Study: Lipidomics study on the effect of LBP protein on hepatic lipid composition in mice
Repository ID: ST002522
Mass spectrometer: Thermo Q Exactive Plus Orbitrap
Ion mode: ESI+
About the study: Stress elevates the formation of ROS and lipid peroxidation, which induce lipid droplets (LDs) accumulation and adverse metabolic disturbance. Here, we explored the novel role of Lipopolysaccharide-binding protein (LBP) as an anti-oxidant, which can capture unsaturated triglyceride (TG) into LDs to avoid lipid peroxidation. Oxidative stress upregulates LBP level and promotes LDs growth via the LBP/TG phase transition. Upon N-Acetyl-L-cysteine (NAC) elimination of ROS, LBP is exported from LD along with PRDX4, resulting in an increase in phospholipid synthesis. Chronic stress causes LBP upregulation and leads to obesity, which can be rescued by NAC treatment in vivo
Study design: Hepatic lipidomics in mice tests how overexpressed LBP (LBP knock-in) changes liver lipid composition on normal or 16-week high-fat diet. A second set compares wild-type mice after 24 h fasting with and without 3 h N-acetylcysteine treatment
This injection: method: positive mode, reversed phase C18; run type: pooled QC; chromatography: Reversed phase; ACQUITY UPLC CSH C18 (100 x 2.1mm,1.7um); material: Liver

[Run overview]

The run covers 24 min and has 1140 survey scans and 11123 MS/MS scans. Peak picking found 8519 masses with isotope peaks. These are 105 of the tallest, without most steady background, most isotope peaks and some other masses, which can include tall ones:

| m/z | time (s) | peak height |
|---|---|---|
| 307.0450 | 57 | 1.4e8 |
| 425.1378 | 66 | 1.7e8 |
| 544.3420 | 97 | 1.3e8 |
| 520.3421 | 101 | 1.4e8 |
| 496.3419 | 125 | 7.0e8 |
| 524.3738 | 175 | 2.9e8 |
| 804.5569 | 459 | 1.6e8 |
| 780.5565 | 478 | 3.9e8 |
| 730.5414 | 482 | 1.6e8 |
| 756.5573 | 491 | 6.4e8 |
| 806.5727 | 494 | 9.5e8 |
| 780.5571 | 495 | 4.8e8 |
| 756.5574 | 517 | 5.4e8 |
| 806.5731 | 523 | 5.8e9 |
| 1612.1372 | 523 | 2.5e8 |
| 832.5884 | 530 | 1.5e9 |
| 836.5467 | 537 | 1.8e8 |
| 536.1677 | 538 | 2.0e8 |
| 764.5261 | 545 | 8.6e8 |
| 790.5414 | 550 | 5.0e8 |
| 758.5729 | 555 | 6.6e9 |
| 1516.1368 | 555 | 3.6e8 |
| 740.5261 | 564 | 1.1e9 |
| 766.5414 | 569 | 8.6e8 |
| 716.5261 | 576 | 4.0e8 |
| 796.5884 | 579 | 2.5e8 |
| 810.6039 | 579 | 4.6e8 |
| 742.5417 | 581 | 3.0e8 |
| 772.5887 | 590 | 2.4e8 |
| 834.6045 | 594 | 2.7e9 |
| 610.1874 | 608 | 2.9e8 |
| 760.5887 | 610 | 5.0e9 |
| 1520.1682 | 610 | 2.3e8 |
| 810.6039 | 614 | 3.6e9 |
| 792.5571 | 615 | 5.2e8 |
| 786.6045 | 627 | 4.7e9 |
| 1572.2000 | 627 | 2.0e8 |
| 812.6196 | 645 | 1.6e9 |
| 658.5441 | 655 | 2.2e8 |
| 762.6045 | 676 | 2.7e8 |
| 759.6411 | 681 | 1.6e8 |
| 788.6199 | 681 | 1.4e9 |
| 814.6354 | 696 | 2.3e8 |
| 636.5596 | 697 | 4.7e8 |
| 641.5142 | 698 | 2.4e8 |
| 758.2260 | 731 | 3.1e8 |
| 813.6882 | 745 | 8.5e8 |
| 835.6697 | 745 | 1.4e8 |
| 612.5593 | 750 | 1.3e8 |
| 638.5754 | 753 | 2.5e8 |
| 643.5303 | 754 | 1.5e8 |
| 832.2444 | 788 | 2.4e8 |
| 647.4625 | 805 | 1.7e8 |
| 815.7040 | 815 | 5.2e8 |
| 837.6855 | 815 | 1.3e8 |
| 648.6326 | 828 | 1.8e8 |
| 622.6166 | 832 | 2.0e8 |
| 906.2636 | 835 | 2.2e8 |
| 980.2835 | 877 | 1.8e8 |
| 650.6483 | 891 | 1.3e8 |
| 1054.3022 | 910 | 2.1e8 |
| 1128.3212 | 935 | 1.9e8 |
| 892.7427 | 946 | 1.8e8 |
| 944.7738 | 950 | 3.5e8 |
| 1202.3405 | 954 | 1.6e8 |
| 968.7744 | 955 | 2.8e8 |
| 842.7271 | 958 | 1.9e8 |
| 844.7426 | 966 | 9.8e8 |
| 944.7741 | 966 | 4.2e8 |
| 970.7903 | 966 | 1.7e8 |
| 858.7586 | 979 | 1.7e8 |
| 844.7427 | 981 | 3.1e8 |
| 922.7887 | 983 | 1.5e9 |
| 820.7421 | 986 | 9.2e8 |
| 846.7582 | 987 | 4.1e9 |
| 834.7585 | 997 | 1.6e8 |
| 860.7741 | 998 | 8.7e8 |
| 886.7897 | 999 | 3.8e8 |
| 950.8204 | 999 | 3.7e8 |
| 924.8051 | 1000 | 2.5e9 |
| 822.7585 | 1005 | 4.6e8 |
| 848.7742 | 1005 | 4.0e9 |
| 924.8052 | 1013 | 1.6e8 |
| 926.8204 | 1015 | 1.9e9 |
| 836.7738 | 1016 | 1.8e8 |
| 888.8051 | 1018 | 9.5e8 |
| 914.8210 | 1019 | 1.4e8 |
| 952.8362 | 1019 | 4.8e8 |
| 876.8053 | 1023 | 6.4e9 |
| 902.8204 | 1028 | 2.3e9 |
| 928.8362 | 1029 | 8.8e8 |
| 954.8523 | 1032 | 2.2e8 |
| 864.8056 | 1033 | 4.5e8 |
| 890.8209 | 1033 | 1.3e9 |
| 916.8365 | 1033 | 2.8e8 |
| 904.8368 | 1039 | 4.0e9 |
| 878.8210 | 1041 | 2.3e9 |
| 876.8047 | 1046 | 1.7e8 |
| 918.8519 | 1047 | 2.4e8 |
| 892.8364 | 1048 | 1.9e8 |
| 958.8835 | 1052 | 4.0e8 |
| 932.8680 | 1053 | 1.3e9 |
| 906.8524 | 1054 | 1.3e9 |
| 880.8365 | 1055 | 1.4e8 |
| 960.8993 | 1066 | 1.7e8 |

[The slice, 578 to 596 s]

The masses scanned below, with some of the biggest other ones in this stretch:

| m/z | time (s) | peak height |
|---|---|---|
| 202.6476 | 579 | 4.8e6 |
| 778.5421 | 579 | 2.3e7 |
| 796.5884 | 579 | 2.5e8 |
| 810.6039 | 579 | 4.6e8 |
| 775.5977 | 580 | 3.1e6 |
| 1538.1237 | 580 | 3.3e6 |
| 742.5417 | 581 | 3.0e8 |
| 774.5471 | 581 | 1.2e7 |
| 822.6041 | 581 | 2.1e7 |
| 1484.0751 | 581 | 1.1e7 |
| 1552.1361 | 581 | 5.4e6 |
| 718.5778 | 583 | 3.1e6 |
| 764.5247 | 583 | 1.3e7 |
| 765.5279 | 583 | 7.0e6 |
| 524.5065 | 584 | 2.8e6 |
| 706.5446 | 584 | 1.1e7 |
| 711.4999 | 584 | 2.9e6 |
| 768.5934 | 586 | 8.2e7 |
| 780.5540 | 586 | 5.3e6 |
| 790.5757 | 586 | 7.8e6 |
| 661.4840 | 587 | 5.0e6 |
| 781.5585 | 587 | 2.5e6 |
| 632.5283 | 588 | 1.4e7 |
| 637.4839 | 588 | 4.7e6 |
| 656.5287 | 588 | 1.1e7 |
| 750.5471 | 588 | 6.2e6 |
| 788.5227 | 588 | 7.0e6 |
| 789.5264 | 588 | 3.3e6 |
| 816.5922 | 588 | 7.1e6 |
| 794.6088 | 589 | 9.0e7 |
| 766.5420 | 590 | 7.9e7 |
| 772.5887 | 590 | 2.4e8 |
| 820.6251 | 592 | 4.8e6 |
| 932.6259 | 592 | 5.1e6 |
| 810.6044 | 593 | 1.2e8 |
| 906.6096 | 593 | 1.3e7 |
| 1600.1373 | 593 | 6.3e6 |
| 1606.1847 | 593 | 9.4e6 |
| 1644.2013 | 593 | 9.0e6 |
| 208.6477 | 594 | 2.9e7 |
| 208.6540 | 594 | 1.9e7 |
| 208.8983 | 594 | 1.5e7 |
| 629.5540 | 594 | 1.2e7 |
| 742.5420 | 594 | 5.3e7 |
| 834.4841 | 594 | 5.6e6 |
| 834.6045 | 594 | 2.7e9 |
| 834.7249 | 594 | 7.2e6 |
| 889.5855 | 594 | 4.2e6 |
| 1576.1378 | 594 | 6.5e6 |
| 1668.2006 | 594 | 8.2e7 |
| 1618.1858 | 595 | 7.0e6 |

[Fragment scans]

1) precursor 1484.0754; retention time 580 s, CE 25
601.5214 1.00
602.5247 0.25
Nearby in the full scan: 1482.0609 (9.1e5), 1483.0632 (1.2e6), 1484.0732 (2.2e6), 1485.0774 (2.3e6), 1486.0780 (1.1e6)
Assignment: The ion is C82H153N2O16P2+. Another ion of the same compound would help confirm this. Much of the strong signal is not assigned to this ion.

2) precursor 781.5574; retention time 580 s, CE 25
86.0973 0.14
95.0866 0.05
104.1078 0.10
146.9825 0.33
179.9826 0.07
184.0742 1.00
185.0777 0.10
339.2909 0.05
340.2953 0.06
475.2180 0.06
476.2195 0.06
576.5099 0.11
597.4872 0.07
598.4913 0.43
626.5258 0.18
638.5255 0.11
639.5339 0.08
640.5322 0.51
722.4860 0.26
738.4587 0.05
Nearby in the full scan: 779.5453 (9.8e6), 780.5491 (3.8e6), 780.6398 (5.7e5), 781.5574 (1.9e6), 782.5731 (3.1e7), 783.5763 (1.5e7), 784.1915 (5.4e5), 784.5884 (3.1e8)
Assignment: The ion is C44H79NO8P+. (p = 0.96) Likely class: Glycerophospholipids. The selected precursor is its M+1 isotope peak.

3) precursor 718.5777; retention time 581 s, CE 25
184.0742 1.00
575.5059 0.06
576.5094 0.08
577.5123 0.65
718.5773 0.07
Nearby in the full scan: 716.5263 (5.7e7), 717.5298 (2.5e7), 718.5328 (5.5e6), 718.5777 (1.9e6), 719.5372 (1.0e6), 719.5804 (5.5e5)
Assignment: Ranked ion formulas (unconfirmed): C40H81NO7P+ 0.91. If right, neutral C40H80NO7P, [M+H]+. Assuming C40H81NO7P+: assigned ions: 575.5059 C37H67O4+, 184.0742 C5H15NO4P+. The spectrum may be mixed.

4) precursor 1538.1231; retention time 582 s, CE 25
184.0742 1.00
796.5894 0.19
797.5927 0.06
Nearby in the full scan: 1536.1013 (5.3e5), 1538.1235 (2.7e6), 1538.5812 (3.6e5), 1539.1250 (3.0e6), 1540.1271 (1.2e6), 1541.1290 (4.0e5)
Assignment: Lipid PC 34:2 (C42H80NO8P, [2M+Na]+); chains and positions are not fixed. Another ion of the same compound would help confirm this. (p = 0.92)

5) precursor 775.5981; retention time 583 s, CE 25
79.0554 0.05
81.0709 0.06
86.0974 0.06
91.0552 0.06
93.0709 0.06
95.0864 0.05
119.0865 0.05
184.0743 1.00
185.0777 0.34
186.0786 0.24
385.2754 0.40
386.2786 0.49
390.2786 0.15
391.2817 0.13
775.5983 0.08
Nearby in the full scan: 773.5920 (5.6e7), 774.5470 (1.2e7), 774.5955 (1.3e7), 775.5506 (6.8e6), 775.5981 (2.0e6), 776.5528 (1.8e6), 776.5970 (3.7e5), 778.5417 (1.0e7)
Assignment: Low-mass fragments fit 93.0709 C7H9+, 91.0552 C7H7+, 86.0974 C5H12N+, 81.0709 C6H9+. The spectrum may be mixed.

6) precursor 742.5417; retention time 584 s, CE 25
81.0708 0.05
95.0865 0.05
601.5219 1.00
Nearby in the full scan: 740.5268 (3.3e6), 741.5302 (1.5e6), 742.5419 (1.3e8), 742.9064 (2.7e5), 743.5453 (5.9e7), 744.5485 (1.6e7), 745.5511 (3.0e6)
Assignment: [M+H]+ of PE 36:3, C41H76NO8P (rule-based lipid annotation). Sum composition; the individual chains are not resolved.
Peak formulas, by exact mass:
- 601.5219: C39H69O4+ (loss of C2H8NO4P)
- 95.0865: C7H11+
- 81.0708: C6H9+

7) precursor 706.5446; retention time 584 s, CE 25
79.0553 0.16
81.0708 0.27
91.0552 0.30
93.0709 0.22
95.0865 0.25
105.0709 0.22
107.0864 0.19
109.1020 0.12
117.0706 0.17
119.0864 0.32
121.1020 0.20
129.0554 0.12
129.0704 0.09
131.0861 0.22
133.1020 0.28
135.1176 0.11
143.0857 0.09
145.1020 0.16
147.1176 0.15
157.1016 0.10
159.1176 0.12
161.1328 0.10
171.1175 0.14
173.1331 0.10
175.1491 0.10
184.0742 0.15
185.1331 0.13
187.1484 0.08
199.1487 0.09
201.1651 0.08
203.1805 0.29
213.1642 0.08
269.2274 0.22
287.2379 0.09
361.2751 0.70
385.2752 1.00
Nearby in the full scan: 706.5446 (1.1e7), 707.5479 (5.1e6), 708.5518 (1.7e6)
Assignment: The ion is C45H72NO5+. (p = 0.99). Likely class: Glycerolipids.
Peak formulas, by exact mass:
- 203.1805: C15H23+
- 201.1651: C15H21+
- 185.1331: C14H17+
- 175.1491: C13H19+
- 173.1331: C13H17+
- 171.1175: C13H15+
- 159.1176: C12H15+
- 157.1016: C12H13+
- 147.1176: C11H15+
- 145.1020: C11H13+
- 135.1176: C10H15+
- 133.1020: C10H13+
- 131.0861: C10H11+
- 129.0704: C10H9+
- 129.0554: C6H9O3+
- 121.1020: C9H13+
- 119.0864: C9H11+
- 117.0706: C9H9+
- 109.1020: C8H13+
- 107.0864: C8H11+
- 105.0709: C8H9+
- 95.0865: C7H11+
- 93.0709: C7H9+
- 91.0552: C7H7+
- 81.0708: C6H9+
- 79.0553: C6H7+

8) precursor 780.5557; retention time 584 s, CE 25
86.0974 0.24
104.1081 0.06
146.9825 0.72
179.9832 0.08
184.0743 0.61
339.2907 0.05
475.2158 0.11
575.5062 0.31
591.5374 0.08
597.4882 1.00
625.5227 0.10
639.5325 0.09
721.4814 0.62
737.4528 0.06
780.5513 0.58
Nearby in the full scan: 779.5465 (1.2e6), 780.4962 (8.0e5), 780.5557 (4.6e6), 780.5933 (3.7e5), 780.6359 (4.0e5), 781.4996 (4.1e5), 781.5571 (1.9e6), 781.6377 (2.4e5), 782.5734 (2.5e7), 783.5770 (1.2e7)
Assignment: Low-mass fragments fit 104.1081 C5H14NO+, 86.0974 C5H12N+.

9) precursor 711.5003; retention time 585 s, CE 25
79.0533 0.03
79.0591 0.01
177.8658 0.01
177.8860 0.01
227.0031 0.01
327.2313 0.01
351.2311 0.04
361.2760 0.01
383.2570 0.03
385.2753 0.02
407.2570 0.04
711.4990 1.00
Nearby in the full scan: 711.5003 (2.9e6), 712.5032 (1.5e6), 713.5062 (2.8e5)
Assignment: The ion is C45H68NaO5+. (p = 0.97). Likely class: Glycerolipids. Another ion of the same compound would help confirm this.
Peak formulas, by exact mass:
- 711.4990: C45H68NaO5+ (precursor)
- 385.2753: C23H38NaO3+
- 361.2760: C23H37O3+
- 351.2311: C22H32NaO2+
- 327.2313: C20H32NaO2+

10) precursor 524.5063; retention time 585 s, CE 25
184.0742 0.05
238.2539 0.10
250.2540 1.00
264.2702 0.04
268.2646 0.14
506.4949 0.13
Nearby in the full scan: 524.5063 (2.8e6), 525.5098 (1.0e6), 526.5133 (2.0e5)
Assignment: The ion is C33H66NO3+.

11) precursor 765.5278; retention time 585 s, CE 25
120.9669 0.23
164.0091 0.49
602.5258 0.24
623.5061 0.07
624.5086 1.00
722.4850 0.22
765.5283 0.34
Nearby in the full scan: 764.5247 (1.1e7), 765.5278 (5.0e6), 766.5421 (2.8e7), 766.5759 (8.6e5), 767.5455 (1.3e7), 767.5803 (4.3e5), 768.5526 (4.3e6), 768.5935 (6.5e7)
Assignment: The ion is C43H75NO8P+. (p = 0.93) Likely class: Glycerophospholipids. The selected precursor is its M+1 isotope peak.

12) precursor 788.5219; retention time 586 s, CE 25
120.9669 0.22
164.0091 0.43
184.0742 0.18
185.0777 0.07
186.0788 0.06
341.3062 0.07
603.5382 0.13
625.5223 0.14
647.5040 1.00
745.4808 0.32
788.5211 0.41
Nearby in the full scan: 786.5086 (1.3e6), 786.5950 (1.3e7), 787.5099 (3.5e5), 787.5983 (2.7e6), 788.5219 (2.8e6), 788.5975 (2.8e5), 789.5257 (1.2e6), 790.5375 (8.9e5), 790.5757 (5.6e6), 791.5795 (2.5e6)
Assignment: Ion formula probably C43H76NNaO8P+.

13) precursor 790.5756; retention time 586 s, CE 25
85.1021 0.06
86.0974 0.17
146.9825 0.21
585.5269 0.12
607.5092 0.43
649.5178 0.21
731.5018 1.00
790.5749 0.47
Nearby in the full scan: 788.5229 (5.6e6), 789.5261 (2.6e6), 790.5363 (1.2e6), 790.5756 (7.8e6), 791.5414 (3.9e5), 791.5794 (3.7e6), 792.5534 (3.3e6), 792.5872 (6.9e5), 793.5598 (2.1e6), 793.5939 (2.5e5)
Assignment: Ion formula probably C44H82NNaO7P+. (p = 0.63). Likely class: Glycerophospholipids.
Peak formulas, by exact mass:
- 790.5749: C44H82NNaO7P+ (precursor)
- 731.5018: C41H73NaO7P+ (loss of C3H9N)
- 146.9825: C2H5NaO4P+
- 86.0974: C5H12N+
- 85.1021: C6H13+

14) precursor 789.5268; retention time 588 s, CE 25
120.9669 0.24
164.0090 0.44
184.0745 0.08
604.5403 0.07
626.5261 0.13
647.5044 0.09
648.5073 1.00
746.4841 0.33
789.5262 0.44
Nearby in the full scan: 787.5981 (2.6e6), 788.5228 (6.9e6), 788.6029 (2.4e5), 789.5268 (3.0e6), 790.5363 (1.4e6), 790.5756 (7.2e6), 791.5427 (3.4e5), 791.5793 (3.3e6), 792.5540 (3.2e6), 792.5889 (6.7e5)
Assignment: Ion formula probably C43H76NNaO8P+. (p = 0.82) Likely class: Glycerophospholipids. The selected precursor is its M+1 isotope peak.

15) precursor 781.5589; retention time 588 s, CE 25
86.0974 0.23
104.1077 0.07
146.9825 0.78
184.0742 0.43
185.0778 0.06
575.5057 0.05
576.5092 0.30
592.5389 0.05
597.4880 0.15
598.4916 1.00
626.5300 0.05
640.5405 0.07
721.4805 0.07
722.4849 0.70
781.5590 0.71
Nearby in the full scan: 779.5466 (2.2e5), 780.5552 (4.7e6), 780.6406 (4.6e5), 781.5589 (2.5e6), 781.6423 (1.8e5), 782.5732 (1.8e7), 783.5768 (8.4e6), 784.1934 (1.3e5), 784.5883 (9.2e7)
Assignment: The ion is C44H79NO8P+. (p = 0.94) Likely class: Glycerophospholipids. The selected precursor is its M+1 isotope peak.

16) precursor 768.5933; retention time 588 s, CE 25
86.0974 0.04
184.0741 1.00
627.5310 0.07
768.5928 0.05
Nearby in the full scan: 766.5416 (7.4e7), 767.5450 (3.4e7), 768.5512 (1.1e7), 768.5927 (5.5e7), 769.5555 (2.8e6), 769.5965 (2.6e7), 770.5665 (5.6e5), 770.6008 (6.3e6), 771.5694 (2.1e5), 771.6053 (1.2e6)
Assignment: Lipid PC O-36:4 (C44H82NO7P, [M+H]+); chains and positions are not fixed. (p = 0.98).
Peak formulas, by exact mass:
- 768.5928: C44H83NO7P+ (precursor)
- 184.0741: C5H15NO4P+
- 86.0974: C5H12N+

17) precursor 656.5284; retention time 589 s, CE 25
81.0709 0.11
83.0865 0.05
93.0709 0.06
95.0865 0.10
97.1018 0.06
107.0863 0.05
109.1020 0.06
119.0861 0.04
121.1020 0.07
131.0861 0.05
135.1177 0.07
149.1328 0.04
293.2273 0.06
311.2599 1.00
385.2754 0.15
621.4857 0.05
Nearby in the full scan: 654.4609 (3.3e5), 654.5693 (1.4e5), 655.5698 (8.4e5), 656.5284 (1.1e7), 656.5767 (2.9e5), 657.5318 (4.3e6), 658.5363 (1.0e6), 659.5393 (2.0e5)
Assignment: Ion formula probably C41H70NO5+.
Peak formulas, by exact mass:
- 385.2754: C25H37O3+
- 311.2599: C19H35O3+
- 149.1328: C11H17+
- 135.1177: C10H15+
- 131.0861: C10H11+
- 121.1020: C9H13+
- 119.0861: C9H11+
- 109.1020: C8H13+
- 107.0863: C8H11+
- 97.1018: C7H13+
- 95.0865: C7H11+
- 93.0709: C7H9+
- 83.0865: C6H11+
- 81.0709: C6H9+

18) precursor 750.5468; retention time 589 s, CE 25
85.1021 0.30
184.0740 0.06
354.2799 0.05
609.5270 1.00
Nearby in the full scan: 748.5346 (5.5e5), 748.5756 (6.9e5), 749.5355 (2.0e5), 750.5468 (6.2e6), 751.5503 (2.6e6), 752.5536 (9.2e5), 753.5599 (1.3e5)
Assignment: The ion is C43H77NO7P+.

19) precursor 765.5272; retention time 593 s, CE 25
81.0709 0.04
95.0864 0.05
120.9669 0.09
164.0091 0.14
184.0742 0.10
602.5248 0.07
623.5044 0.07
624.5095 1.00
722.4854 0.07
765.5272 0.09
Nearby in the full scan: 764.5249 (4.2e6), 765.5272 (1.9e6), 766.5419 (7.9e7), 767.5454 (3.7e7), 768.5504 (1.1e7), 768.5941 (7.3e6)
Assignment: The ion is C43H75NO8P+. (p = 0.94) Likely class: Glycerophospholipids. The selected precursor is its M+1 isotope peak.

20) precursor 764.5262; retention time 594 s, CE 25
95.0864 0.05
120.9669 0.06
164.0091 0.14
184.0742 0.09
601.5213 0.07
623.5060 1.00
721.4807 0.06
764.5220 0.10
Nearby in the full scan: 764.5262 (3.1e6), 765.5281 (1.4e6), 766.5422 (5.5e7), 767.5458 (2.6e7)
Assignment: Elutes with scan 6, and together they fit one molecule, C41H76NO8P, as [M+H]+ there and [M+Na]+ here. From this scan alone: The ion is C43H75NO8P+. This scan alone may not settle the call.

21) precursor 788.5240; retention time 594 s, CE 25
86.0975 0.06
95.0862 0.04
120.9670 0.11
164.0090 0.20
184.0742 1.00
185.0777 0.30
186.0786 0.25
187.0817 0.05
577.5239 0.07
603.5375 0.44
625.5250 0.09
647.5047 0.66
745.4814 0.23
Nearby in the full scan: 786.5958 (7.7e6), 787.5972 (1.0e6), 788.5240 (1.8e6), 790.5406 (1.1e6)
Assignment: Ion formula probably C43H76NNaO8P+. (p = 0.66).
Peak formulas, by exact mass:
- 745.4814: C41H71NaO8P+ (loss of C2H5N)
- 625.5250: C41H69O4+ (loss of C2H7NNaO4P)
- 164.0090: C2H8NNaO4P+
- 95.0862: C7H11+
- 86.0975: C5H12N+

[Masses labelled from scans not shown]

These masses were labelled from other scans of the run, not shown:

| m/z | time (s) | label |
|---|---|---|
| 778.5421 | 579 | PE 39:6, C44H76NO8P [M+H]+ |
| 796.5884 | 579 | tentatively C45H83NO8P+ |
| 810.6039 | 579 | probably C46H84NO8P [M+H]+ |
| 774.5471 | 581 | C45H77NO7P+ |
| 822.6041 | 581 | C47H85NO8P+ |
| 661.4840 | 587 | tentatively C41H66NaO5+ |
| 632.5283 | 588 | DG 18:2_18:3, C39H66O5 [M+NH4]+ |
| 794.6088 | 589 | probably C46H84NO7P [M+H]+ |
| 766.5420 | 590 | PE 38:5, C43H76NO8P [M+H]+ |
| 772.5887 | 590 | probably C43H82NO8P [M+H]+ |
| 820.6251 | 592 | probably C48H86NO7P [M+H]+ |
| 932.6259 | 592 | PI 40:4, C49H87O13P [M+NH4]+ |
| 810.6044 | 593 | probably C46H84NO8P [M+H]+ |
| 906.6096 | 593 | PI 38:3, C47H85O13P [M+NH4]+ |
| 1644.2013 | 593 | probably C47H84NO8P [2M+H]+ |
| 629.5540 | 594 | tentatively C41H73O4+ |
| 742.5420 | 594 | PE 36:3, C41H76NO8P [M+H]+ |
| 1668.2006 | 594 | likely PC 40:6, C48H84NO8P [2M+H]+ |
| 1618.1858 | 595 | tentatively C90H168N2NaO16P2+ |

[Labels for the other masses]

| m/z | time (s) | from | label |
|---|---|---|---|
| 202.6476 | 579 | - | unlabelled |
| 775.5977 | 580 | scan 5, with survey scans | probably an isotope peak of 772.5887 |
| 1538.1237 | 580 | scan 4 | likely PC 34:2, C42H80NO8P [2M+Na]+ |
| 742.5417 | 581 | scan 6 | PE 36:3, C41H76NO8P [M+H]+ |
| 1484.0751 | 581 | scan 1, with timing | probably [2M+H]+ of the molecule that gives 742.5417 (PE 36:3) |
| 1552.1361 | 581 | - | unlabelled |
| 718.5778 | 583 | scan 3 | unlabelled |
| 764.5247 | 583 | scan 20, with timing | probably C43H75NO8P+, though it may just be [M+Na]+ of the molecule that gives 742.5417 (PE 36:3) |
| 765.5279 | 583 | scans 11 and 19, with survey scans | probably an isotope peak of 764.5247 |
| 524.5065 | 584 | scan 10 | probably C33H66NO3+ |
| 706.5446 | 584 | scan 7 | C45H72NO5+ |
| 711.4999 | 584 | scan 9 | probably C45H68NaO5+ |
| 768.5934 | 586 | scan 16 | PC O-36:4, C44H82NO7P [M+H]+ |
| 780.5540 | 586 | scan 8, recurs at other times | unlabelled (perhaps background, or a peak's tail) |
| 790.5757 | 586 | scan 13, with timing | probably [M+Na]+ of the molecule that gives 768.5934 (PC O-36:4) |
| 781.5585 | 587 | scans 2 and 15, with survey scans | probably an isotope peak of 780.5540 |
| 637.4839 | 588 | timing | probably [M+Na]+ of the molecule that gives 632.5283 (DG 18:2_18:3) |
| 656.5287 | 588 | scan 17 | tentatively C41H70NO5+ |
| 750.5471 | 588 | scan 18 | probably C43H77NO7P+ |
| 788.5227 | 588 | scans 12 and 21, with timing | probably [M+Na]+ of the molecule that gives 766.5420 (PE 38:5) |
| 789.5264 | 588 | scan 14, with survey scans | probably an isotope peak of 788.5227 |
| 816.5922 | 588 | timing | probably [M+Na]+ of the molecule that gives 794.6088 (C46H84NO7P) |
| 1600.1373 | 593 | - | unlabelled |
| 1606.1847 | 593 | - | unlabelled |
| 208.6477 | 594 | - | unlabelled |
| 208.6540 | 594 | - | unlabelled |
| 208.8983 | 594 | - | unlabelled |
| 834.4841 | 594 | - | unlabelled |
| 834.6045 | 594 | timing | probably [M+H]+ of the molecule that gives 1668.2006 (likely PC 40:6) |
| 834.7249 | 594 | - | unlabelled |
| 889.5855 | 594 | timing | probably [M+H]+ of the molecule that gives 906.6096 (PI 38:3) |
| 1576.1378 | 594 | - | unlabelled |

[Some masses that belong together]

- At 581 s, 2 masses probably come from one molecule, PE 36:3 (C41H76NO8P): 742.5417 [M+H]+ and 1484.0751 [2M+H]+.
- At 586 s, 2 masses probably come from one molecule, PC O-36:4 (C44H82NO7P): 768.5934 [M+H]+ and 790.5757 [M+Na]+.
- At 588 s, 2 masses probably come from one molecule, DG 18:2_18:3 (C39H66O5): 632.5283 [M+NH4]+ and 637.4839 [M+Na]+.
- At 589 s, 2 masses probably come from one molecule, C46H84NO7P: 794.6088 [M+H]+ and 816.5922 [M+Na]+.
- At 590 s, 2 masses probably come from one molecule, PE 38:5 (C43H76NO8P): 766.5420 [M+H]+ and 788.5227 [M+Na]+.
- At 593 s, 2 masses probably come from one molecule, PI 38:3 (C47H85O13P): 906.6096 [M+NH4]+ and 889.5855 [M+H]+.
- At 594 s, 2 masses probably come from one molecule, likely PC 40:6 (C48H84NO8P): 1668.2006 [2M+H]+ and 834.6045 [M+H]+.